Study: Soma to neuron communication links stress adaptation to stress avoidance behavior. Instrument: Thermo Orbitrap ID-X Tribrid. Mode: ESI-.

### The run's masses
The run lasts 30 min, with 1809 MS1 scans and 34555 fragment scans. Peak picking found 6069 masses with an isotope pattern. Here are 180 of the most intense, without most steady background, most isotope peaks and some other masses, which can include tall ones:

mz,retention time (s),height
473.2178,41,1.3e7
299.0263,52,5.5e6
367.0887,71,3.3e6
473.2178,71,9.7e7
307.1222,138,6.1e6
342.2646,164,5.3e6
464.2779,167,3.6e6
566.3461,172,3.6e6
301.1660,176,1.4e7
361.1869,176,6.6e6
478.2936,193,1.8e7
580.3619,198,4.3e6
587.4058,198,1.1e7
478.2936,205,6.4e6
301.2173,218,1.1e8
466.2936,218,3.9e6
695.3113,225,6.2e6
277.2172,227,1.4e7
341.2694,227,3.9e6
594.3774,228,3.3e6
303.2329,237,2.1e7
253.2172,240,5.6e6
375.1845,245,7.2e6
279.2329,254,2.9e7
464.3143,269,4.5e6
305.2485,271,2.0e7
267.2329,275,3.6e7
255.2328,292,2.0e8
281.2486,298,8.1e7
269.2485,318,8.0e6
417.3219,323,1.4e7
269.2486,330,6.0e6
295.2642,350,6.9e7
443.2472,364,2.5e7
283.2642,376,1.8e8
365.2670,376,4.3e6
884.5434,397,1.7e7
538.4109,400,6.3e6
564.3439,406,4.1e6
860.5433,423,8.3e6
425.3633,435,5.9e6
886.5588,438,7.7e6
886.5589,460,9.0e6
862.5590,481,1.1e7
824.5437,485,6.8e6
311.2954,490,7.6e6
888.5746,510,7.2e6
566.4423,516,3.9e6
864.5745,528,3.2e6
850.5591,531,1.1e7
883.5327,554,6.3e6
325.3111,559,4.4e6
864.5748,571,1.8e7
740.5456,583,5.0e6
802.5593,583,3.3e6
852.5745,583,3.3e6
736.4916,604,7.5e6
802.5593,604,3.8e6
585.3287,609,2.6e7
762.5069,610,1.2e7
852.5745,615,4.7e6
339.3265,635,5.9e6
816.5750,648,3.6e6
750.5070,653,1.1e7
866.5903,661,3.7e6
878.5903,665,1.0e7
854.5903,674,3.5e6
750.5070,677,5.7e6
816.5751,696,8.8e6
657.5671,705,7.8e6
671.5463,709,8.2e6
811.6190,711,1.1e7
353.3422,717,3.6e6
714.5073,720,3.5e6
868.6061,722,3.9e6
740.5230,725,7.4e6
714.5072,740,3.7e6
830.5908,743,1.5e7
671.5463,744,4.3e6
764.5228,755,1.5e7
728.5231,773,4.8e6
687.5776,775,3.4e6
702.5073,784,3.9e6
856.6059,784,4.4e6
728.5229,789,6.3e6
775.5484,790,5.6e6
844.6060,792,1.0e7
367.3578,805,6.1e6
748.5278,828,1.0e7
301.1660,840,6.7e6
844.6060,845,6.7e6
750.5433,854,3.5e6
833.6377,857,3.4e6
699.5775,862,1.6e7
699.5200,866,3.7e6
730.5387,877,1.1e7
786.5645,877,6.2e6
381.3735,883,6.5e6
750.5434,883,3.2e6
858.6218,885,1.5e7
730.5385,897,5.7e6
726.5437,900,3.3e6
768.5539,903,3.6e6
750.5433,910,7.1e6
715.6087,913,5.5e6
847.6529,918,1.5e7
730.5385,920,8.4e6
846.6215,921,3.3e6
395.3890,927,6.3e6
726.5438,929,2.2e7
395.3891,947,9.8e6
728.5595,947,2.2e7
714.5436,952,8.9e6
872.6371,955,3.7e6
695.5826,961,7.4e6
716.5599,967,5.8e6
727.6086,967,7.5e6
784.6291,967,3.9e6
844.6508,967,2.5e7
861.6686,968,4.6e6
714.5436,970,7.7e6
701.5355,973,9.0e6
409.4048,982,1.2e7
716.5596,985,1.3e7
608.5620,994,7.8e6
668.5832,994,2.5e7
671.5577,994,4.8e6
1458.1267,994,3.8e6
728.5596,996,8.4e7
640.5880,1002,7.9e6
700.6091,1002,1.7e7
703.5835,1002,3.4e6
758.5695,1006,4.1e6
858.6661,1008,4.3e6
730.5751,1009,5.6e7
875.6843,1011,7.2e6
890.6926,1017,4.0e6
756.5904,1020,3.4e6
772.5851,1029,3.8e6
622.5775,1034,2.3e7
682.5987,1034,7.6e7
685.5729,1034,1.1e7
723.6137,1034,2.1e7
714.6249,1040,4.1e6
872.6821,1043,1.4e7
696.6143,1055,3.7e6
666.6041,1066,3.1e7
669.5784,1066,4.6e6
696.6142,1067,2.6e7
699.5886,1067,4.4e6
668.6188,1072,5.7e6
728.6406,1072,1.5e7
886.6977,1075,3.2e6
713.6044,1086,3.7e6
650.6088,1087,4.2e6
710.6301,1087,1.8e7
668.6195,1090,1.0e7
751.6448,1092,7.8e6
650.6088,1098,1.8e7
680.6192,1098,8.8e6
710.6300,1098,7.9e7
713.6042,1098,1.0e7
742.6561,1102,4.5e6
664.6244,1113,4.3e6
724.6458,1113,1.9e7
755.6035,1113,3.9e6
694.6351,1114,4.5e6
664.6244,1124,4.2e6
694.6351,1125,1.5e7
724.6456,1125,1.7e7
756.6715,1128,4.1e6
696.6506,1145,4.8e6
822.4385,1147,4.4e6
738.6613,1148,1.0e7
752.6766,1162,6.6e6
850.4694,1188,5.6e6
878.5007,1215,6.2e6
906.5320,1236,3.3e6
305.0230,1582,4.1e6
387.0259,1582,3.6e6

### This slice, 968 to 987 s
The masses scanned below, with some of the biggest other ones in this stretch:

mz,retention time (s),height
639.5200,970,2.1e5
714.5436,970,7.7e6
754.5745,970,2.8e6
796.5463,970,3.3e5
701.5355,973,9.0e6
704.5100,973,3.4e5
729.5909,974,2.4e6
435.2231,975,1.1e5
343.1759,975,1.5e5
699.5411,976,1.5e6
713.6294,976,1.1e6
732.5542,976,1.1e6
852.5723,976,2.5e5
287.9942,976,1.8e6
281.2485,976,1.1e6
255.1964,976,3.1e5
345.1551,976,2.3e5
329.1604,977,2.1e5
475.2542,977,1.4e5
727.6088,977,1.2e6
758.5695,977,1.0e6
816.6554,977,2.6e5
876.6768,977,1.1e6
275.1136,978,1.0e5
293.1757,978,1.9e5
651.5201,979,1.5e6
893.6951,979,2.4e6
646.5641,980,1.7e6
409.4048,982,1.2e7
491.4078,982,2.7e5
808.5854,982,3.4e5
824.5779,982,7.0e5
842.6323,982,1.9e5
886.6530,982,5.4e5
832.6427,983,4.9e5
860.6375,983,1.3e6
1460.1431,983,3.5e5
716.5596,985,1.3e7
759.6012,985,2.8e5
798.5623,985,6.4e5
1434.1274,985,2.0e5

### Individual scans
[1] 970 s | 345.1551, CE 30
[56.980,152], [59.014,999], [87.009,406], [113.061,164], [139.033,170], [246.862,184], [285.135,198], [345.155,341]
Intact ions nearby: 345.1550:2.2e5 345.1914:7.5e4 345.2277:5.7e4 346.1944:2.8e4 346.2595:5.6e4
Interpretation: Ion formula C16H25O8-; adduct and structure open.
Peak assignments: 345.155 precursor | 285.135 C14H21O6- loss of C2H4O2 | 113.061 C6H9O2- | 87.009 C3H3O3- | 59.014 C2H3O2-

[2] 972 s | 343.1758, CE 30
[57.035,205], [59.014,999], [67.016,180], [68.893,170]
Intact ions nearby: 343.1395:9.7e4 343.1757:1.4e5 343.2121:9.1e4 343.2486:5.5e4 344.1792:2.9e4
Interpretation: Ion formula C17H27O7-; adduct and structure open.
Peak assignments: 59.014 C2H3O2- | 57.035 C3H5O-

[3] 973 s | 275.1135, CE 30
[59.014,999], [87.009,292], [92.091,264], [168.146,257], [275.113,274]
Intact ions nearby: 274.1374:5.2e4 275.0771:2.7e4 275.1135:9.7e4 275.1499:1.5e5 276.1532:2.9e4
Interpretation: Best ion formula, uncertain: C12H19O7-. The spectrum may be mixed.
Peak assignments: 275.113 precursor | 87.009 C3H3O3- loss of C9H16O4 | 59.014 C2H3O2-

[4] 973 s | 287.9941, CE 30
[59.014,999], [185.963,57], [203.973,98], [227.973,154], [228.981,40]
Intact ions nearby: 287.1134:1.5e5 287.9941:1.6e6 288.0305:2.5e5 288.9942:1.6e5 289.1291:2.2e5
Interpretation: Neutral losses: C2H4O2 to 227.973. Formula candidates: C8H8N3O5P2-, score 0.63. If right, neutral C8H9N3O5P2, [M-H]-. Assuming C8H8N3O5P2-: peaks explained: 227.973 C6H4N3O3P2-, 203.973 C4H4N3O3P2-, 59.014 C2H3O2-. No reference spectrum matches.

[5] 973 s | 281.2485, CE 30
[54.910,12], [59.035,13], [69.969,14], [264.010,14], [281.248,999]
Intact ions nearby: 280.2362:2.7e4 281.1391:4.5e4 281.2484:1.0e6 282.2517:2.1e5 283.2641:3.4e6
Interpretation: Best ion formula, uncertain: C18H33O2-. A better scan would help confirm this.

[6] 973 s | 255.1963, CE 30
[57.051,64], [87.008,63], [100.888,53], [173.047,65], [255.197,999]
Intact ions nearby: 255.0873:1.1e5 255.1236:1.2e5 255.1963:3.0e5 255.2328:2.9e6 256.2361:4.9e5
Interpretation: Best ion formula, uncertain: C15H27O3-. The spectrum may be mixed.

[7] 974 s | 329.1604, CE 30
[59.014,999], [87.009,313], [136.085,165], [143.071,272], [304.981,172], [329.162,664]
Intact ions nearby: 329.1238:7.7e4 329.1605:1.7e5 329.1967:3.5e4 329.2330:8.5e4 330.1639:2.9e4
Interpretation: Best ion formula, uncertain: C16H25O7-. A better scan would help confirm this. The spectrum may be mixed.
Peak assignments: 329.162 precursor | 143.071 C7H11O3- loss of C9H14O4 | 87.009 C3H3O3- | 59.014 C2H3O2-

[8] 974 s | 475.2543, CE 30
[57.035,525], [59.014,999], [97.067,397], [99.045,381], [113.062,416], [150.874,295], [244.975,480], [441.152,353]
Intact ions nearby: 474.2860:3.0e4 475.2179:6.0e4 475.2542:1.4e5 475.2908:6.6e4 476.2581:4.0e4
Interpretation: Best ion formula, uncertain: C23H39O10-. A better scan would help confirm this.
Peak assignments: 113.062 C6H9O2- | 99.045 C5H7O2- | 97.067 C6H9O- | 59.014 C2H3O2- | 57.035 C3H5O-

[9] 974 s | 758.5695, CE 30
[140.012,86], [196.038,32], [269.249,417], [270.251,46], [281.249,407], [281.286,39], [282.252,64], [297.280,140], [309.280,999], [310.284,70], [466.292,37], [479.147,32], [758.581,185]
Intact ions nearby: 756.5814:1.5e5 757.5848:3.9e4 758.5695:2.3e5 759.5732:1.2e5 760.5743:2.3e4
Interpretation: Fragments are those of a phosphatidylethanolamine. Mass fits PE 37:1, C42H82NO8P, as [M-H]-.
Peak assignments: 309.280 C20H37O2- | 297.280 C19H37O2- | 281.249 C18H33O2- | 269.249 C17H33O2- | 140.012 C2H7NO4P-

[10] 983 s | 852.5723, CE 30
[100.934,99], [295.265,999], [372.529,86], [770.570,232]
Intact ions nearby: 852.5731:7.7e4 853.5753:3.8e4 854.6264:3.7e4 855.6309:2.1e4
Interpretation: Best ion formula, uncertain: C45H84NNaO10P-. Another ion of the same compound would help confirm this.
Peak assignments: 295.265 C19H35O2-

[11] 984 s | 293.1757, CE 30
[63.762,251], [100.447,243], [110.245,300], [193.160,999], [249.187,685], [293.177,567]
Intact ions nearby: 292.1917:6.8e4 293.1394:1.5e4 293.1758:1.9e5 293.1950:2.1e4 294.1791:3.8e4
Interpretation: Likely formula C17H26O4 ([M-H]-, ion C17H25O4-). A better scan would help confirm this.
Peak assignments: 293.177 precursor | 249.187 C16H25O2- loss of CO2 | 193.160 C13H21O- loss of C4H4O3
Ranked candidates for C17H26O4 [M-H]-: CC(C(=O)O)C(=O)OC1(C(C)C)C2CC3CC(C2)CC1C3 7% | CC(C(=O)O)C(=O)OC1(C(C)C)CC2CC1C1CCCC21 3% | CC(C(=O)O)C(=O)OC(C)(C)C1CC2CC1C1CCCC21 3% | something else 87%

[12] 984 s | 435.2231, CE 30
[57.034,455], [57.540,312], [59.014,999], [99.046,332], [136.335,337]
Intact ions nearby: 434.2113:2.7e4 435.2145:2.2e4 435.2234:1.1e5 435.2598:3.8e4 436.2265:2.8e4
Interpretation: Best ion formula, uncertain: C20H35O10-. A better scan would help confirm this.
Peak assignments: 99.046 C5H7O2- | 59.014 C2H3O2- | 57.034 C3H5O-

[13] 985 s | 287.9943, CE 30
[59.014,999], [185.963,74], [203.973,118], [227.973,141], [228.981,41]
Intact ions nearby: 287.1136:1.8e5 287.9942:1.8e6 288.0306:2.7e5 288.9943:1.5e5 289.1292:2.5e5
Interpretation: Neutral losses: C2H4O2 to 227.973. Formula candidates: C6H11NO8PS-, score 0.44. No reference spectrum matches.

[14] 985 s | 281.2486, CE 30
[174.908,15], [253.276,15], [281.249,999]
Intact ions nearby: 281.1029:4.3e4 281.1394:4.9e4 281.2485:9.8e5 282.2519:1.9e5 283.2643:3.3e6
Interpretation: Best ion formula, uncertain: C18H33O2-. A better scan would help confirm this.

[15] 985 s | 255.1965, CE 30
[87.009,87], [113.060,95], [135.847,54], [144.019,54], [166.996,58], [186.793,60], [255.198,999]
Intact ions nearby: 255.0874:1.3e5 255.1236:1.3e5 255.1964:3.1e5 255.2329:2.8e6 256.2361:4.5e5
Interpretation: Best ion formula, uncertain: C15H27O3-. The spectrum may be mixed.

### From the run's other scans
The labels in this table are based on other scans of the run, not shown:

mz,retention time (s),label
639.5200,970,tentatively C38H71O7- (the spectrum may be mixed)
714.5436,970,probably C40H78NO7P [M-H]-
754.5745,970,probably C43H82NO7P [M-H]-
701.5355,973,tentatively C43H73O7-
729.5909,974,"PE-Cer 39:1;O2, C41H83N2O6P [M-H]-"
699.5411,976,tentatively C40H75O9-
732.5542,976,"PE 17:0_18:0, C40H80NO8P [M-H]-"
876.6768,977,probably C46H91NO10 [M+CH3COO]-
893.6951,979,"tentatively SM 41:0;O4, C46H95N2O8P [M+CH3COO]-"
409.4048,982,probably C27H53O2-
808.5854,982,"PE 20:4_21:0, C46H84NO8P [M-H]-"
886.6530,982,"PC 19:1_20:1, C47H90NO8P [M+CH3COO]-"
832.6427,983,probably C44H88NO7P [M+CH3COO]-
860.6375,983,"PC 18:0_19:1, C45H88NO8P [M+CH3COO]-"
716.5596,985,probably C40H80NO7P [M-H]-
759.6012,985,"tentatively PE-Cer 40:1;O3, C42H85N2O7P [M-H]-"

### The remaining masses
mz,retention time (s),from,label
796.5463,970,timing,probably [M-H+CH3COONa]- of the molecule that gives 714.5436 (C40H78NO7P)
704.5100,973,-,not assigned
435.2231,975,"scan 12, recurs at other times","tentatively C20H35O10- (perhaps background, or a peak's tail)"
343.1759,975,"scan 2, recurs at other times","C17H27O7- (perhaps background, or a peak's tail)"
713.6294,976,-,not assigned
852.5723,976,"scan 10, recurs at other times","tentatively C45H84NNaO10P- (perhaps background, or a peak's tail)"
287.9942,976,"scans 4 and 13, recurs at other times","not assigned (perhaps background, or a peak's tail)"
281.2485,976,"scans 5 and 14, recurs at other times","tentatively C18H33O2- (perhaps background, or a peak's tail)"
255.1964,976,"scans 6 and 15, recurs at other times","tentatively C15H27O3- (the spectrum may be mixed) (perhaps background, or a peak's tail)"
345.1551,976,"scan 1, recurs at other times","C16H25O8- (perhaps background, or a peak's tail)"
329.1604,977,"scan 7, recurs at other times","tentatively C16H25O7- (the spectrum may be mixed) (perhaps background, or a peak's tail)"
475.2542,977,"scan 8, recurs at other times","tentatively C23H39O10- (perhaps background, or a peak's tail)"
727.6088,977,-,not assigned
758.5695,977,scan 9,"PE 37:1, C42H82NO8P [M-H]-"
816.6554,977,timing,probably [M-H]- of the molecule that gives 876.6768 (C46H91NO10)
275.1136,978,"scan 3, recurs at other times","tentatively C12H19O7- (the spectrum may be mixed) (perhaps background, or a peak's tail)"
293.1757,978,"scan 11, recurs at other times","probably C17H26O4 [M-H]- (perhaps background, or a peak's tail)"
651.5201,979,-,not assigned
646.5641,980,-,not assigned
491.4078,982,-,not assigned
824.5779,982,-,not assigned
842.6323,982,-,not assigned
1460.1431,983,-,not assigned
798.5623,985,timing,probably [M-H+CH3COONa]- of the molecule that gives 716.5596 (C40H80NO7P)
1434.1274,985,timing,probably [2M-H]- of the molecule that gives 716.5596 (C40H80NO7P)

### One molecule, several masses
- At 970 s, 2 masses probably come from one molecule, C40H78NO7P: 714.5436 [M-H]- and 796.5463 [M-H+CH3COONa]-.
- At 977 s, 2 masses probably come from one molecule, C46H91NO10: 876.6768 [M+CH3COO]- and 816.6554 [M-H]-.
- At 985 s, 3 masses probably come from one molecule, C40H80NO7P: 716.5596 [M-H]-, 798.5623 [M-H+CH3COONa]- and 1434.1274 [2M-H]-.